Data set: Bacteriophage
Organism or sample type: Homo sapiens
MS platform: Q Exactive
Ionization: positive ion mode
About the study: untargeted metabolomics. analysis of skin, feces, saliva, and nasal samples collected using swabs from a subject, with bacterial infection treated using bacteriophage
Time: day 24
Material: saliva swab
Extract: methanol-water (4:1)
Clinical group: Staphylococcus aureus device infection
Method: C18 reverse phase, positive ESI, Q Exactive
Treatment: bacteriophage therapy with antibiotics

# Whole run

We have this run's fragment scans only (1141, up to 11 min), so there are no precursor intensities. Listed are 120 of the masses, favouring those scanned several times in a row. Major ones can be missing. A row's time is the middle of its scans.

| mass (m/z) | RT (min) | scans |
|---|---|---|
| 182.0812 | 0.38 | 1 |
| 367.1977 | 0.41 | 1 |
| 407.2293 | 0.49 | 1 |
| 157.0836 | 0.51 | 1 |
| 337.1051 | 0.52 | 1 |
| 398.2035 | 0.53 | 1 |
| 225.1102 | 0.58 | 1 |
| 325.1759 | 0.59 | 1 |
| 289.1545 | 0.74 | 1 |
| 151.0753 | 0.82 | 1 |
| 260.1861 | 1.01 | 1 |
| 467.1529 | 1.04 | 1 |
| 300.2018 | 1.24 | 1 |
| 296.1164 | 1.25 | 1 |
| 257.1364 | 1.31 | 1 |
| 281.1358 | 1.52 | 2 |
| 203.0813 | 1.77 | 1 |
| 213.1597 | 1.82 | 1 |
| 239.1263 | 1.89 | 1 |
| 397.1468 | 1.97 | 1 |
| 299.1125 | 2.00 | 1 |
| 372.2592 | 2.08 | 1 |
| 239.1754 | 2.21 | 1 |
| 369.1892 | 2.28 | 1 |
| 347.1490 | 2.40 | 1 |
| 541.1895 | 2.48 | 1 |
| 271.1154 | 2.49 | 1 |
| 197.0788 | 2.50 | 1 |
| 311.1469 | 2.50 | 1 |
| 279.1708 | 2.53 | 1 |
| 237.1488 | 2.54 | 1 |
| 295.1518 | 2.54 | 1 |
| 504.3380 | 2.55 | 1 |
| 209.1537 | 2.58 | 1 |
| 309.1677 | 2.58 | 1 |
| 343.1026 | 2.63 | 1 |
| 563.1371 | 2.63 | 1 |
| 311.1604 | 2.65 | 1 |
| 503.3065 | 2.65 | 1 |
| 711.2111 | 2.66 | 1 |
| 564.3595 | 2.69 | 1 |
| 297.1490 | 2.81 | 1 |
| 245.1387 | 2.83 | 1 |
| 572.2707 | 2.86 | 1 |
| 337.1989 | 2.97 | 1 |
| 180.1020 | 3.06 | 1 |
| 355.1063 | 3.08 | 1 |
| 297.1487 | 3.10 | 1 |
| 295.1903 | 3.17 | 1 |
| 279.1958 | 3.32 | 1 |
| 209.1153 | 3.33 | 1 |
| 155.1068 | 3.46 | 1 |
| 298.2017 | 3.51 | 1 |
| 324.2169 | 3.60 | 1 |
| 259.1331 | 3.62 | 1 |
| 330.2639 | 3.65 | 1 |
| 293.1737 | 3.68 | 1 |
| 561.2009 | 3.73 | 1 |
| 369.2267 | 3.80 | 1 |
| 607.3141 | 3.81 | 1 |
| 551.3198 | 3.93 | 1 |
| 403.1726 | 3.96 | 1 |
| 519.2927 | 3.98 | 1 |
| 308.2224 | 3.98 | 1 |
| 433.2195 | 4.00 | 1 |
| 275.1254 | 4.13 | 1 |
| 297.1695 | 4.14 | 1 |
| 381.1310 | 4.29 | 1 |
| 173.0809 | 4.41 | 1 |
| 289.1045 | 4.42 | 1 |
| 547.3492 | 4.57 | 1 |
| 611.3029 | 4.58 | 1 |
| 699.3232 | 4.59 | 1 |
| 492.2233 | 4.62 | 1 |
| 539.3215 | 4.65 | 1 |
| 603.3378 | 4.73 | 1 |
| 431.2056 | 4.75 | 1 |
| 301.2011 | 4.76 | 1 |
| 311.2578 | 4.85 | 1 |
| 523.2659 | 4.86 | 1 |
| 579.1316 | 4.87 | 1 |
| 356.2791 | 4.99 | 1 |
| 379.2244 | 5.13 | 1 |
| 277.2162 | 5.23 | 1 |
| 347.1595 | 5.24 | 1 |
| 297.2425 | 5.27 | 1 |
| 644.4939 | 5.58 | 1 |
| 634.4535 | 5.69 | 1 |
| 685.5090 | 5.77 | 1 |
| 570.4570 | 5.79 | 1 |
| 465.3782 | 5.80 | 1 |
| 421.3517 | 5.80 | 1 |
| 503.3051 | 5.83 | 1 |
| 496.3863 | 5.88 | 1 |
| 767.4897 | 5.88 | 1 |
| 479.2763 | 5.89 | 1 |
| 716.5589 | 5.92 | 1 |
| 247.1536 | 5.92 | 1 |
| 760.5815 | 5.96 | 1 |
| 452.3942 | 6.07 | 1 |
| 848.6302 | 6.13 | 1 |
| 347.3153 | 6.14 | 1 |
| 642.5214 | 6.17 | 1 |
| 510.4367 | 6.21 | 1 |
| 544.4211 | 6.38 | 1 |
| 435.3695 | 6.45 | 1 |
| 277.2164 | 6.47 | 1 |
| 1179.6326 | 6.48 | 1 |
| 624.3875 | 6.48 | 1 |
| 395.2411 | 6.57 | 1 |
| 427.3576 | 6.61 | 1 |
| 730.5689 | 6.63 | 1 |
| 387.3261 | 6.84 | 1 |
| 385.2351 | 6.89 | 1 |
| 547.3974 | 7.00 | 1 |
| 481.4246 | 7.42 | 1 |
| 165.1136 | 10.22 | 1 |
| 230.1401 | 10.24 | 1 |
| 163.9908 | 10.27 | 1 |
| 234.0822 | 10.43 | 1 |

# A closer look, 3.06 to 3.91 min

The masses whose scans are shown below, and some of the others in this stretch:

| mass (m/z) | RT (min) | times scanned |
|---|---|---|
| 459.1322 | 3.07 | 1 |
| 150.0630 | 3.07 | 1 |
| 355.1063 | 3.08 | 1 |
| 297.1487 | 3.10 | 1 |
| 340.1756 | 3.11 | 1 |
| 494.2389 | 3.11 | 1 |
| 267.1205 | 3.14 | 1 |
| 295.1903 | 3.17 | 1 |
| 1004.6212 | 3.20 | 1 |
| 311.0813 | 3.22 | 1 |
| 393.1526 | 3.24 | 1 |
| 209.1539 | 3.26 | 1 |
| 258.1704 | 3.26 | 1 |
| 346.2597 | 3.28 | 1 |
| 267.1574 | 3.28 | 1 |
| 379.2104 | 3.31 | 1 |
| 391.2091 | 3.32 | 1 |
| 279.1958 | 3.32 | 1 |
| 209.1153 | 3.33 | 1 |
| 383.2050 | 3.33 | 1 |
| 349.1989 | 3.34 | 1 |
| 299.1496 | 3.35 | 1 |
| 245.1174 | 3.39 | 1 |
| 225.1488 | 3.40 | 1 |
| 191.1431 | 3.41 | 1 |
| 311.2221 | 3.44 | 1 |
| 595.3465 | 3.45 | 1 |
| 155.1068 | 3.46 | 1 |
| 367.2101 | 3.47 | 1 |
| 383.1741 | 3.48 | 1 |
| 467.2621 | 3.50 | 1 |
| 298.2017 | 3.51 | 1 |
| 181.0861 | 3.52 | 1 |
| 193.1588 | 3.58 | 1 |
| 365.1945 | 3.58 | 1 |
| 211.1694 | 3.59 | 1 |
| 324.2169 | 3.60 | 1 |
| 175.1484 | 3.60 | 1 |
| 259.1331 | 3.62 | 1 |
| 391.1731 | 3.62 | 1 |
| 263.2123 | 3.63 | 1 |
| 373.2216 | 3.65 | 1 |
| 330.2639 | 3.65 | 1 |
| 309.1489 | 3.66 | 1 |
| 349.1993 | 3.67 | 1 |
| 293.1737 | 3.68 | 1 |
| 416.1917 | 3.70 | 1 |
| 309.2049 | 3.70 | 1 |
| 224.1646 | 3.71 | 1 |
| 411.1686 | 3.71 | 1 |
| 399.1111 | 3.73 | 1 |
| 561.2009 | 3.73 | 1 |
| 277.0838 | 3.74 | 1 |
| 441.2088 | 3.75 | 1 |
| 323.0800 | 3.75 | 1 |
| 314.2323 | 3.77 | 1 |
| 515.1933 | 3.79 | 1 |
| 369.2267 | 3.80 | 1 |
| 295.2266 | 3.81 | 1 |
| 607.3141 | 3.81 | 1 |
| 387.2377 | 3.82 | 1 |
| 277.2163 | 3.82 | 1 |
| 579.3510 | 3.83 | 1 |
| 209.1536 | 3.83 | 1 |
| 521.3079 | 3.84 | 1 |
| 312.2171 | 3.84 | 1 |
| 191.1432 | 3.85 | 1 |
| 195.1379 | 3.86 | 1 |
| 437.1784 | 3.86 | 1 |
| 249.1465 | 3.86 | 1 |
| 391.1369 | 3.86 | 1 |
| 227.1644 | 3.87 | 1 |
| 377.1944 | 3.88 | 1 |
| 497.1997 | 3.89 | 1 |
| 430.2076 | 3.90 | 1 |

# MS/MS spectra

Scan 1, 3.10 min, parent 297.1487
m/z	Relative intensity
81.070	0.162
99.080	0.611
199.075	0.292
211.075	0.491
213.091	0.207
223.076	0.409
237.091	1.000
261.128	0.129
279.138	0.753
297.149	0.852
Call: The ion is C19H21O3+.
Annotated peaks:
  m/z 81.070 C6H9+
  m/z 99.080 C6H11O+
  m/z 199.075 C13H11O2+
  m/z 211.075 C14H11O2+
  m/z 213.091 C14H13O2+
  m/z 223.076 C15H11O2+
  m/z 237.091 C16H13O2+
  m/z 261.128 C19H17O+
  m/z 279.138 C19H19O2+
  m/z 297.149 C19H21O3+ precursor

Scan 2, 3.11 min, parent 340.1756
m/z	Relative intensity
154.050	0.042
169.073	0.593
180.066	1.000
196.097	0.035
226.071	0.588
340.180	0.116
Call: Likely formula C17H25NO6 ([M+H]+, ion C17H26NO6+).
Annotated peaks:
  m/z 154.050 C7H8NO3+
  m/z 169.073 C8H11NO3+•
  m/z 180.066 C9H10NO3+
  m/z 226.071 C10H12NO5+

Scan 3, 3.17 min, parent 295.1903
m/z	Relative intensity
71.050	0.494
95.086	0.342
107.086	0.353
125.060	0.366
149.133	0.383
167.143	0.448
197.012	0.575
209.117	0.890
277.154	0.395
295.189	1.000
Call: The ion is C17H27O4+.
Annotated peaks:
  m/z 71.050 C4H7O+
  m/z 95.086 C7H11+
  m/z 107.086 C8H11+
  m/z 125.060 C7H9O2+
  m/z 149.133 C11H17+
  m/z 167.143 C11H19O+
  m/z 209.117 C12H17O3+
  m/z 295.189 C17H27O4+ precursor

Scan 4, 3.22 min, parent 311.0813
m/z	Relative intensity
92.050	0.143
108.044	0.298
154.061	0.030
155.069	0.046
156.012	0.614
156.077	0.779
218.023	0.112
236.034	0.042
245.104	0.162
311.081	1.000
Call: [M+H]+ of Sulfadimethoxine (C12H14N4O4S); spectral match. COc1cc(NS(=O)(=O)c2ccc(N)cc2)nc(OC)n1. Class: Benzenoids > Benzene and substituted derivatives.
Annotated peaks:
  m/z 92.050 C6H6N+ (*c1ccc(N)cc1)
  m/z 108.044 C6H6NO+
  m/z 154.061 C6H8N3O2+ (*Nc1cc(OC)nc(OC)n1)
  m/z 156.012 C6H6NO2S+ (*S(=O)(=O)c1ccc(N)cc1)
  m/z 156.077 C6H10N3O2+ (*Nc1cc(OC)nc(OC)n1)
  m/z 218.023 C6H8N3O4S+ (*S(=O)(=O)Nc1cc(OC)nc(OC)n1)
  m/z 245.104 C12H13N4O2+
  m/z 311.081 C12H15N4O4S+ precursor

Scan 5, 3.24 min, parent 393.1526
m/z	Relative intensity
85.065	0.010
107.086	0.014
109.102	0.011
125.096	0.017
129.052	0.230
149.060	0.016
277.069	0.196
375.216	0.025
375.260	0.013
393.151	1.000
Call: Likely formula C18H26O8 ([M+Na]+, ion C18H26NaO8+). Likely class: Benzene and substituted derivatives.
Structure candidates for C18H26O8 [M+Na]+, most likely first:
  CCOCCOCCOC(=O)c1ccccc1C(=O)OCCOCCO (in silico) 0.18
  something else 0.82
Annotated peaks:
  m/z 85.065 C5H9O+
  m/z 107.086 C8H11+
  m/z 109.102 C8H13+
  m/z 125.096 C8H13O+
  m/z 129.052 C4H10NaO3+
  m/z 149.060 C9H9O2+
  m/z 277.069 C12H14NaO6+
  m/z 393.151 C18H26NaO8+ precursor

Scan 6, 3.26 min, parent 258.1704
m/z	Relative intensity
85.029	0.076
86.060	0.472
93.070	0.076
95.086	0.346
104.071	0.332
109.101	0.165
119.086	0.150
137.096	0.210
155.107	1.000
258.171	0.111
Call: Likely formula C13H23NO4 ([M+H]+, ion C13H24NO4+).
Annotated peaks:
  m/z 85.029 C4H5O2+
  m/z 86.060 C4H8NO+
  m/z 93.070 C7H9+
  m/z 95.086 C7H11+
  m/z 104.071 C4H10NO2+
  m/z 109.101 C8H13+
  m/z 119.086 C9H11+
  m/z 137.096 C9H13O+
  m/z 155.107 C9H15O2+
  m/z 258.171 C13H24NO4+ precursor

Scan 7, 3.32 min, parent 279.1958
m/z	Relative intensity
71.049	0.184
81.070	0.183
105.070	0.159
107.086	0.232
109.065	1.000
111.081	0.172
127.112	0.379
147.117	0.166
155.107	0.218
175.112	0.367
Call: The ion is C17H27O3+.
Annotated peaks:
  m/z 71.049 C4H7O+
  m/z 81.070 C6H9+
  m/z 105.070 C8H9+
  m/z 107.086 C8H11+
  m/z 109.065 C7H9O+
  m/z 111.081 C7H11O+
  m/z 127.112 C8H15O+
  m/z 147.117 C11H15+
  m/z 155.107 C9H15O2+
  m/z 175.112 C12H15O+

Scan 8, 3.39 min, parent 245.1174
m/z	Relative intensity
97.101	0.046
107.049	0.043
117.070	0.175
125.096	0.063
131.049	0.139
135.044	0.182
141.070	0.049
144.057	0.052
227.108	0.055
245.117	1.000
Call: The ion is C15H17O3+.
Annotated peaks:
  m/z 97.101 C7H13+
  m/z 107.049 C7H7O+
  m/z 117.070 C9H9+
  m/z 125.096 C8H13O+
  m/z 131.049 C9H7O+
  m/z 135.044 C8H7O2+
  m/z 141.070 C11H9+
  m/z 144.057 C10H8O+•
  m/z 227.108 C15H15O2+
  m/z 245.117 C15H17O3+ precursor

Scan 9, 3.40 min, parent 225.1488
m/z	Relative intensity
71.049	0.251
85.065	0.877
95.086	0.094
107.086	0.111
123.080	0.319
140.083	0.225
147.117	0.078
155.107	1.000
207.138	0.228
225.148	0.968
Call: The ion is C13H21O3+.
Annotated peaks:
  m/z 71.049 C4H7O+
  m/z 85.065 C5H9O+
  m/z 95.086 C7H11+
  m/z 107.086 C8H11+
  m/z 123.080 C8H11O+
  m/z 147.117 C11H15+
  m/z 155.107 C9H15O2+
  m/z 207.138 C13H19O2+
  m/z 225.148 C13H21O3+ precursor

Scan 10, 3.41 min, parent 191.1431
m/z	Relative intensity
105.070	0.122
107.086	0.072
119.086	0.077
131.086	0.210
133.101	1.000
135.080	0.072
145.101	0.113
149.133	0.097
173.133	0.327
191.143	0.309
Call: The ion is C13H19O+.
Annotated peaks:
  m/z 105.070 C8H9+
  m/z 107.086 C8H11+
  m/z 119.086 C9H11+
  m/z 131.086 C10H11+
  m/z 133.101 C10H13+
  m/z 135.080 C9H11O+
  m/z 145.101 C11H13+
  m/z 149.133 C11H17+
  m/z 173.133 C13H17+
  m/z 191.143 C13H19O+ precursor

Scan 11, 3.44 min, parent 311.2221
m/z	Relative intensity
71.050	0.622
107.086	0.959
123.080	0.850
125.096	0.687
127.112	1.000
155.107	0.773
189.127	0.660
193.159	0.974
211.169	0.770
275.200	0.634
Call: The ion is C18H31O4+.
Annotated peaks:
  m/z 71.050 C4H7O+
  m/z 107.086 C8H11+
  m/z 123.080 C8H11O+
  m/z 125.096 C8H13O+
  m/z 127.112 C8H15O+
  m/z 155.107 C9H15O2+
  m/z 193.159 C13H21O+
  m/z 211.169 C13H23O2+
  m/z 275.200 C18H27O2+

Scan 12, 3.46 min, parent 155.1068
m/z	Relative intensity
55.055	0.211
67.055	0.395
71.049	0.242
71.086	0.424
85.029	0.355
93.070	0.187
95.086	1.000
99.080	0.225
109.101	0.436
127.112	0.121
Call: The ion is C9H15O2+.
Annotated peaks:
  m/z 55.055 C4H7+
  m/z 67.055 C5H7+
  m/z 71.049 C4H7O+
  m/z 71.086 C5H11+
  m/z 85.029 C4H5O2+
  m/z 93.070 C7H9+
  m/z 95.086 C7H11+
  m/z 99.080 C6H11O+
  m/z 109.101 C8H13+
  m/z 127.112 C8H15O+

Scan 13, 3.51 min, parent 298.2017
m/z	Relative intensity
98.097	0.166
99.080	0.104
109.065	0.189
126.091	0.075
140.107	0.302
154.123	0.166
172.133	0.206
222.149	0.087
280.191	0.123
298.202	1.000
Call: The ion is C16H28NO4+.
Annotated peaks:
  m/z 98.097 C6H12N+
  m/z 99.080 C6H11O+
  m/z 109.065 C7H9O+
  m/z 126.091 C7H12NO+
  m/z 140.107 C8H14NO+
  m/z 154.123 C9H16NO+
  m/z 172.133 C9H18NO2+
  m/z 222.149 C13H20NO2+
  m/z 280.191 C16H26NO3+
  m/z 298.202 C16H28NO4+ precursor

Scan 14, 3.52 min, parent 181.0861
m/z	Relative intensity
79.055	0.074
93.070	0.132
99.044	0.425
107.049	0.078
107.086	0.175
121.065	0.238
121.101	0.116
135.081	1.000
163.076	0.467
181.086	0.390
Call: The ion is C10H13O3+.
Annotated peaks:
  m/z 79.055 C6H7+
  m/z 93.070 C7H9+
  m/z 99.044 C5H7O2+
  m/z 107.049 C7H7O+
  m/z 107.086 C8H11+
  m/z 121.065 C8H9O+
  m/z 135.081 C9H11O+
  m/z 163.076 C10H11O2+
  m/z 181.086 C10H13O3+ precursor

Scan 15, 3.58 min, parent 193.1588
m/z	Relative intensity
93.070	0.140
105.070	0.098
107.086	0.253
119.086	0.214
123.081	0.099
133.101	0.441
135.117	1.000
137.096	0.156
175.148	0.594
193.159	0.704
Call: Likely formula C13H20O ([M+H]+, ion C13H21O+).
Structure candidates for C13H20O [M+H]+, most likely first:
  Ionone, CC(=O)C=CC1C(C)=CCCC1(C)C 0.10
  1-(3-methyl-6-prop-1-en-2-ylcyclohex-2-en-1-yl)propan-2-one, C=C(C)C1CCC(C)=CC1CC(C)=O 0.05
  pseudoionone, CC(=O)C=CC=C(C)CCC=C(C)C 0.04
  something else 0.81
Annotated peaks:
  m/z 93.070 C7H9+
  m/z 105.070 C8H9+
  m/z 107.086 C8H11+
  m/z 119.086 C9H11+
  m/z 123.081 C8H11O+
  m/z 133.101 C10H13+
  m/z 135.117 C10H15+
  m/z 137.096 C9H13O+
  m/z 175.148 C13H19+
  m/z 193.159 C13H21O+ precursor

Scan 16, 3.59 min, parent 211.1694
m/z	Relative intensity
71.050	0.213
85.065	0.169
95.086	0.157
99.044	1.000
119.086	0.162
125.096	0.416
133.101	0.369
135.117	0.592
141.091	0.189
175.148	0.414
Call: Likely formula C13H22O2 ([M+H]+, ion C13H23O2+).
Annotated peaks:
  m/z 71.050 C4H7O+
  m/z 85.065 C5H9O+
  m/z 95.086 C7H11+
  m/z 99.044 C5H7O2+
  m/z 125.096 C8H13O+
  m/z 133.101 C10H13+
  m/z 135.117 C10H15+
  m/z 141.091 C8H13O2+
  m/z 175.148 C13H19+

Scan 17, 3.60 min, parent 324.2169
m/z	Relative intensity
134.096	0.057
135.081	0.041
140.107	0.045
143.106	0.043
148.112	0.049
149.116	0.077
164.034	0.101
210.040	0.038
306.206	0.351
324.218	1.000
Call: Likely formula C18H29NO4 ([M+H]+, ion C18H30NO4+).
Annotated peaks:
  m/z 134.096 C9H12N+
  m/z 135.081 C9H11O+
  m/z 140.107 C8H14NO+
  m/z 143.106 C8H15O2+
  m/z 148.112 C10H14N+
  m/z 164.034 C8H6NO3+
  m/z 306.206 C18H28NO3+
  m/z 324.218 C18H30NO4+ precursor

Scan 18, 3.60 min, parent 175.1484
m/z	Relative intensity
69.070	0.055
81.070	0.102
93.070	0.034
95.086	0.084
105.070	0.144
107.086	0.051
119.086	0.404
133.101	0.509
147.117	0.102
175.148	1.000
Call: Comes out with scan 15, and together they fit one molecule, C13H20O, as [M+H]+ there and [M+H-H2O]+ here. The ion is then C13H19+.
Annotated peaks:
  m/z 69.070 C5H9+
  m/z 81.070 C6H9+
  m/z 93.070 C7H9+
  m/z 95.086 C7H11+
  m/z 105.070 C8H9+
  m/z 107.086 C8H11+
  m/z 119.086 C9H11+
  m/z 133.101 C10H13+
  m/z 147.117 C11H15+
  m/z 175.148 C13H19+ precursor

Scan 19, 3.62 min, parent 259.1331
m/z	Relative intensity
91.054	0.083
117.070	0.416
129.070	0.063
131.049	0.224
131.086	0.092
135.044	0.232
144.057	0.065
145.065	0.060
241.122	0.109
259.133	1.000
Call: The ion is C16H19O3+.
Annotated peaks:
  m/z 91.054 C7H7+
  m/z 117.070 C9H9+
  m/z 129.070 C10H9+
  m/z 131.049 C9H7O+
  m/z 131.086 C10H11+
  m/z 135.044 C8H7O2+
  m/z 144.057 C10H8O+•
  m/z 145.065 C10H9O+
  m/z 241.122 C16H17O2+
  m/z 259.133 C16H19O3+ precursor

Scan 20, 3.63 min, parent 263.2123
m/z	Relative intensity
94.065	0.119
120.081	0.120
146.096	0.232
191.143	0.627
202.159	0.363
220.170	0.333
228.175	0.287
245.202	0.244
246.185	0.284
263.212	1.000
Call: Ion formula probably C16H27N2O+.
Annotated peaks:
  m/z 94.065 C6H8N+
  m/z 120.081 C8H10N+
  m/z 146.096 C10H12N+
  m/z 191.143 C13H19O+
  m/z 202.159 C14H20N+
  m/z 220.170 C14H22NO+
  m/z 228.175 C16H22N+
  m/z 245.202 C16H25N2+
  m/z 246.185 C16H24NO+
  m/z 263.212 C16H27N2O+ precursor

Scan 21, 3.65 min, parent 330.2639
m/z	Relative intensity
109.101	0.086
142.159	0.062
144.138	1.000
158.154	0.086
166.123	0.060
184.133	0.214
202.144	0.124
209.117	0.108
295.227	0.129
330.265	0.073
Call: Ion formula probably C18H36NO4+.
Annotated peaks:
  m/z 109.101 C8H13+
  m/z 142.159 C9H20N+
  m/z 144.138 C8H18NO+
  m/z 158.154 C9H20NO+
  m/z 166.123 C10H16NO+
  m/z 184.133 C10H18NO2+
  m/z 202.144 C10H20NO3+
  m/z 295.227 C18H31O3+
  m/z 330.265 C18H36NO4+ precursor

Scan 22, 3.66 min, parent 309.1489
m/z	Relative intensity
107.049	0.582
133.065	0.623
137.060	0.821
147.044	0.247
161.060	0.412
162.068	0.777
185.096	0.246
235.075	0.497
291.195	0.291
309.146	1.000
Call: The ion is C20H21O3+.
Annotated peaks:
  m/z 107.049 C7H7O+
  m/z 133.065 C9H9O+
  m/z 137.060 C8H9O2+
  m/z 147.044 C9H7O2+
  m/z 161.060 C10H9O2+
  m/z 162.068 C10H10O2+•
  m/z 185.096 C13H13O+
  m/z 235.075 C16H11O2+
  m/z 309.146 C20H21O3+ precursor

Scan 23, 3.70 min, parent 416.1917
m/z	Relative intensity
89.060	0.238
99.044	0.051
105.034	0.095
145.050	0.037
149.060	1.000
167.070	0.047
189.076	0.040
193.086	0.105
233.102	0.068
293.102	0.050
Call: Likely formula C19H26O9 ([M+NH4]+, ion C19H30NO9+). Likely class: Benzene and substituted derivatives.
Structure candidates for C19H26O9 [M+NH4]+, most likely first:
  O=C(CCC(=O)OCCOCCOC(=O)c1ccccc1)OCCOCCO (in silico) 0.21
  something else 0.79
Annotated peaks:
  m/z 89.060 C4H9O2+
  m/z 99.044 C5H7O2+
  m/z 105.034 C7H5O+
  m/z 149.060 C9H9O2+
  m/z 167.070 C9H11O3+
  m/z 193.086 C11H13O3+
  m/z 233.102 C10H17O6+

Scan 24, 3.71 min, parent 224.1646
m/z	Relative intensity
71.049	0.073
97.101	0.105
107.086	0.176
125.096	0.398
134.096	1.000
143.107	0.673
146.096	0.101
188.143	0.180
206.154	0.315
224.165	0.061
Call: The ion is C13H22NO2+.
Annotated peaks:
  m/z 71.049 C4H7O+
  m/z 97.101 C7H13+
  m/z 107.086 C8H11+
  m/z 125.096 C8H13O+
  m/z 134.096 C9H12N+
  m/z 143.107 C8H15O2+
  m/z 146.096 C10H12N+
  m/z 188.143 C13H18N+
  m/z 206.154 C13H20NO+
  m/z 224.165 C13H22NO2+ precursor

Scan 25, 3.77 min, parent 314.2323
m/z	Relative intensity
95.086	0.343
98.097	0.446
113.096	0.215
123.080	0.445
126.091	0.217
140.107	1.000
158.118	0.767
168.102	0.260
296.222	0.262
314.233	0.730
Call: The ion is C17H32NO4+.
Annotated peaks:
  m/z 95.086 C7H11+
  m/z 98.097 C6H12N+
  m/z 113.096 C7H13O+
  m/z 123.080 C8H11O+
  m/z 126.091 C7H12NO+
  m/z 140.107 C8H14NO+
  m/z 158.118 C8H16NO2+
  m/z 168.102 C9H14NO2+
  m/z 296.222 C17H30NO3+
  m/z 314.233 C17H32NO4+ precursor

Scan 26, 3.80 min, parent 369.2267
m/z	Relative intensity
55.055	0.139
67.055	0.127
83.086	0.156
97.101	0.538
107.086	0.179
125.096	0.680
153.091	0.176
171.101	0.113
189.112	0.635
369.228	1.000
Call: The ion is C20H33O6+.
Annotated peaks:
  m/z 55.055 C4H7+
  m/z 67.055 C5H7+
  m/z 83.086 C6H11+
  m/z 97.101 C7H13+
  m/z 107.086 C8H11+
  m/z 125.096 C8H13O+
  m/z 153.091 C9H13O2+
  m/z 171.101 C9H15O3+
  m/z 189.112 C9H17O4+
  m/z 369.228 C20H33O6+ precursor

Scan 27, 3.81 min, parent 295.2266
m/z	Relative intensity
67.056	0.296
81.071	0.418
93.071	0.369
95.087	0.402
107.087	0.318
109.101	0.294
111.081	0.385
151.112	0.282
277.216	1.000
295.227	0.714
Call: The ion is C18H31O3+.
Annotated peaks:
  m/z 109.101 C8H13+
  m/z 111.081 C7H11O+
  m/z 151.112 C10H15O+
  m/z 277.216 C18H29O2+
  m/z 295.227 C18H31O3+ precursor

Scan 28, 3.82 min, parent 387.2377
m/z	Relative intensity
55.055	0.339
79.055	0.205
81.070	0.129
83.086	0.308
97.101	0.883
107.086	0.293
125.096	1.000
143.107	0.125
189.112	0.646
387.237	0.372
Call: The ion is C20H35O7+.
Annotated peaks:
  m/z 55.055 C4H7+
  m/z 79.055 C6H7+
  m/z 81.070 C6H9+
  m/z 83.086 C6H11+
  m/z 97.101 C7H13+
  m/z 107.086 C8H11+
  m/z 125.096 C8H13O+
  m/z 143.107 C8H15O2+
  m/z 189.112 C9H17O4+
  m/z 387.237 C20H35O7+ precursor

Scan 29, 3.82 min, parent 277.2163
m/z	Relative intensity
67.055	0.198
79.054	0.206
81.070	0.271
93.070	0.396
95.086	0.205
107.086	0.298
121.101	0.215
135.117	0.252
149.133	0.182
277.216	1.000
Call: The ion is C18H29O2+.
Annotated peaks:
  m/z 67.055 C5H7+
  m/z 79.054 C6H7+
  m/z 81.070 C6H9+
  m/z 93.070 C7H9+
  m/z 95.086 C7H11+
  m/z 107.086 C8H11+
  m/z 121.101 C9H13+
  m/z 135.117 C10H15+
  m/z 149.133 C11H17+
  m/z 277.216 C18H29O2+ precursor

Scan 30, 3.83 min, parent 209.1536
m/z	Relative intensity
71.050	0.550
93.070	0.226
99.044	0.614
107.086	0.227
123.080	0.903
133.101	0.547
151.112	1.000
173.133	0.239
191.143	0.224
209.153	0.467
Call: The ion is C13H21O2+.
Annotated peaks:
  m/z 71.050 C4H7O+
  m/z 93.070 C7H9+
  m/z 99.044 C5H7O2+
  m/z 107.086 C8H11+
  m/z 123.080 C8H11O+
  m/z 133.101 C10H13+
  m/z 151.112 C10H15O+
  m/z 173.133 C13H17+
  m/z 191.143 C13H19O+
  m/z 209.153 C13H21O2+ precursor

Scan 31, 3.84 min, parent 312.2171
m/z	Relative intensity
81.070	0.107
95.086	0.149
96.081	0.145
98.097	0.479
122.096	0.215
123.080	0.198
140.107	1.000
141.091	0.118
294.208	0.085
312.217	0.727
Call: The ion is C17H30NO4+.
Annotated peaks:
  m/z 81.070 C6H9+
  m/z 95.086 C7H11+
  m/z 96.081 C6H10N+
  m/z 98.097 C6H12N+
  m/z 122.096 C8H12N+
  m/z 123.080 C8H11O+
  m/z 140.107 C8H14NO+
  m/z 141.091 C8H13O2+
  m/z 294.208 C17H28NO3+
  m/z 312.217 C17H30NO4+ precursor

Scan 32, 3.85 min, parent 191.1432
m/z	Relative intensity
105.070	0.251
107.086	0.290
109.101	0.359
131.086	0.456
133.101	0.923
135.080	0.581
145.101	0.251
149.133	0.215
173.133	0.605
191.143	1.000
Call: Level 3: related to the [M+H]+ ion of b-Caryophyllene oxide, C=C1CCC2OC2(C)CCC2C1CC2(C)C, with -C2H6 (-30.0470 Da). So [M+H]+ of C13H18O. The link is tentative.
Annotated peaks:
  m/z 105.070 C8H9+
  m/z 107.086 C8H11+
  m/z 109.101 C8H13+
  m/z 131.086 C10H11+
  m/z 133.101 C10H13+
  m/z 135.080 C9H11O+
  m/z 145.101 C11H13+
  m/z 149.133 C11H17+
  m/z 173.133 C13H17+
  m/z 191.143 C13H19O+ precursor

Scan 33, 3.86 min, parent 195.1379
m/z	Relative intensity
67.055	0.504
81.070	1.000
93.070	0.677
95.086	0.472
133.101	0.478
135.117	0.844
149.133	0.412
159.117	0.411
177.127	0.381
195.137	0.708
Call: The ion is C12H19O2+.
Annotated peaks:
  m/z 67.055 C5H7+
  m/z 81.070 C6H9+
  m/z 93.070 C7H9+
  m/z 95.086 C7H11+
  m/z 133.101 C10H13+
  m/z 135.117 C10H15+
  m/z 149.133 C11H17+
  m/z 159.117 C12H15+
  m/z 177.127 C12H17O+
  m/z 195.137 C12H19O2+ precursor

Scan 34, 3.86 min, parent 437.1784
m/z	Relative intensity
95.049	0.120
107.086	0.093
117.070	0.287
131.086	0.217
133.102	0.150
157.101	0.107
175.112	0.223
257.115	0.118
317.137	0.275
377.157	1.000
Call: Likely formula C20H30O9 ([M+Na]+, ion C20H30NaO9+).
Annotated peaks:
  m/z 95.049 C6H7O+
  m/z 107.086 C8H11+
  m/z 117.070 C9H9+
  m/z 131.086 C10H11+
  m/z 133.102 C10H13+
  m/z 157.101 C12H13+
  m/z 175.112 C12H15O+
  m/z 257.115 C14H18NaO3+
  m/z 317.137 C16H22NaO5+
  m/z 377.157 C18H26NaO7+

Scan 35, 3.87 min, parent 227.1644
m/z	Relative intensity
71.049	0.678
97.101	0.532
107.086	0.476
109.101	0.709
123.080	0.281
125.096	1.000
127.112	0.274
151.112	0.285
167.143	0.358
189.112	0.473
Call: Likely formula C13H22O3 ([M+H]+, ion C13H23O3+).
Annotated peaks:
  m/z 71.049 C4H7O+
  m/z 97.101 C7H13+
  m/z 107.086 C8H11+
  m/z 109.101 C8H13+
  m/z 123.080 C8H11O+
  m/z 125.096 C8H13O+
  m/z 127.112 C8H15O+
  m/z 151.112 C10H15O+
  m/z 167.143 C11H19O+

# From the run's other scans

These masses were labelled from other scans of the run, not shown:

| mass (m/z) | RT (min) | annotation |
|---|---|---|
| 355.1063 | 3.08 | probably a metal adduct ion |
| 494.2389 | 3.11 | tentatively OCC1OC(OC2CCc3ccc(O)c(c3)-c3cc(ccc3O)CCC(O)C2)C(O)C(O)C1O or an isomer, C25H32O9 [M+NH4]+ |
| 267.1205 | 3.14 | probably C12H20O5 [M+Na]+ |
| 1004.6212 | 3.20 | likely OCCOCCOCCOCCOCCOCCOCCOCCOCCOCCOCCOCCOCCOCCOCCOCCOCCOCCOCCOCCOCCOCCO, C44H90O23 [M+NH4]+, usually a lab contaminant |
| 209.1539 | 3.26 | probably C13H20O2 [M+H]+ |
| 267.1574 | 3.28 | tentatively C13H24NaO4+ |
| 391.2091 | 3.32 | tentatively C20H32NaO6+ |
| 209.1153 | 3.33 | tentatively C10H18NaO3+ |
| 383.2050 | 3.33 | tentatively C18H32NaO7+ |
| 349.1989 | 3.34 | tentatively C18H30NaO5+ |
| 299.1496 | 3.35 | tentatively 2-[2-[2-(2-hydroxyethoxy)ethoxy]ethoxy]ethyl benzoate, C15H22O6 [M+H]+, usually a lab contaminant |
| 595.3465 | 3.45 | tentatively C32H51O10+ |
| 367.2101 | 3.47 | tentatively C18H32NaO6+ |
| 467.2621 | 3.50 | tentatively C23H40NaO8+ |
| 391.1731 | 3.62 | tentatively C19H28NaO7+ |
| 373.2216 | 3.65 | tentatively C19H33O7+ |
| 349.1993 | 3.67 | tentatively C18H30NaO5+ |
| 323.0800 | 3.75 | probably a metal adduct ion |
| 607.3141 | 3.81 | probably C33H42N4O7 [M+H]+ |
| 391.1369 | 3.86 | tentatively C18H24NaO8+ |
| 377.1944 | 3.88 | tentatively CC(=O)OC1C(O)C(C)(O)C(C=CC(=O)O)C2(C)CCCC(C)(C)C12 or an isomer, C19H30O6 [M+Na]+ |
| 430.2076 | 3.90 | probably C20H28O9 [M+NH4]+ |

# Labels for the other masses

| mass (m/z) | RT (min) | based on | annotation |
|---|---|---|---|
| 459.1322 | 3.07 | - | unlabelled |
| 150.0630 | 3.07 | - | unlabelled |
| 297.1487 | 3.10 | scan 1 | C19H21O3+ |
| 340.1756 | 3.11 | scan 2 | probably C17H25NO6 [M+H]+ |
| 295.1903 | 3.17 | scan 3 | C17H27O4+ |
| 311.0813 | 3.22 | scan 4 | putatively Sulfadimethoxine, C12H14N4O4S [M+H]+, often an added standard |
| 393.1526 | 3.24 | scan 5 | probably C18H26O8 [M+Na]+ |
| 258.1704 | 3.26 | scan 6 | probably C13H23NO4 [M+H]+ |
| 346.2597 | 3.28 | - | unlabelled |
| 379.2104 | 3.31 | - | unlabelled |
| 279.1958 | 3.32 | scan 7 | C17H27O3+ |
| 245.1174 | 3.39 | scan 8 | C15H17O3+ |
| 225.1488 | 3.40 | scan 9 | C13H21O3+ |
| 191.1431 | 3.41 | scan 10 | C13H19O+ |
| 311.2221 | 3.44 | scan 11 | C18H31O4+ |
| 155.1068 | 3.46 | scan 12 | C9H15O2+ |
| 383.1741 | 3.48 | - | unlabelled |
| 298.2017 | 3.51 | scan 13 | C16H28NO4+ |
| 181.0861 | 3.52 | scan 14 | C10H13O3+ |
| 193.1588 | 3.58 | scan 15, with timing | probably [M+H-H2O]+ of the molecule that gives 211.1694 (C13H22O2) |
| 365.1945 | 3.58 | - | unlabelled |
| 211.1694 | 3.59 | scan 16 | probably C13H22O2 [M+H]+ |
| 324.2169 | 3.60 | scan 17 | probably C18H29NO4 [M+H]+ |
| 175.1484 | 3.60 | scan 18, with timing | probably [M+H-2H2O]+ of the molecule that gives 211.1694 (C13H22O2) |
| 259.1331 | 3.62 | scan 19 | C16H19O3+ |
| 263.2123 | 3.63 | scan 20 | tentatively C16H27N2O+ |
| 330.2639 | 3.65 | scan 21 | tentatively C18H36NO4+ |
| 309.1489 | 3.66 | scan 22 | C20H21O3+ |
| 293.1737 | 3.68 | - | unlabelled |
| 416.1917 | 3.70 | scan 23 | probably C19H26O9 [M+NH4]+ |
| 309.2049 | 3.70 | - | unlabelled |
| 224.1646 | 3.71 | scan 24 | C13H22NO2+ |
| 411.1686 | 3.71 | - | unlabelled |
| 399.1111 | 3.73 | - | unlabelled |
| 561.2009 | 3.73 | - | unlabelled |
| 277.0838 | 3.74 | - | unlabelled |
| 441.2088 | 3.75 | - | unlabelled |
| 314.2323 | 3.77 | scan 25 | C17H32NO4+ |
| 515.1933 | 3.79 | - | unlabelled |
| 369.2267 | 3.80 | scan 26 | C20H33O6+ |
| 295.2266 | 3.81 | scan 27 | C18H31O3+ |
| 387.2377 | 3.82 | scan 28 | C20H35O7+ |
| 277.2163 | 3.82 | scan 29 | C18H29O2+ |
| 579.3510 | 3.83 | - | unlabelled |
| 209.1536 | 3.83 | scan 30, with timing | probably [M+H-H2O]+ of the molecule that gives 227.1644 (C13H22O3) |
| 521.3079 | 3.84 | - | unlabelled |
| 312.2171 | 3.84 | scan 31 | C17H30NO4+ |
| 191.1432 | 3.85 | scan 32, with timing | probably [M+H-2H2O]+ of the molecule that gives 227.1644 (C13H22O3) |
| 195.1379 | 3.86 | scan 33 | C12H19O2+ |
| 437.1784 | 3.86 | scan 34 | probably C20H30O9 [M+Na]+ |
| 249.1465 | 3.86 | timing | probably [M+Na]+ of the molecule that gives 227.1644 (C13H22O3) |
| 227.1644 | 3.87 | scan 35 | probably C13H22O3 [M+H]+ |
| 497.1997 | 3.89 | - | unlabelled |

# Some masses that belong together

- At 3.59 min, 3 masses probably come from one molecule, C13H22O2: 211.1694 [M+H]+, 193.1588 [M+H-H2O]+ and 175.1484 [M+H-2H2O]+.
- At 3.87 min, 4 masses probably come from one molecule, C13H22O3: 227.1644 [M+H]+, 249.1465 [M+Na]+, 209.1536 [M+H-H2O]+ and 191.1432 [M+H-2H2O]+.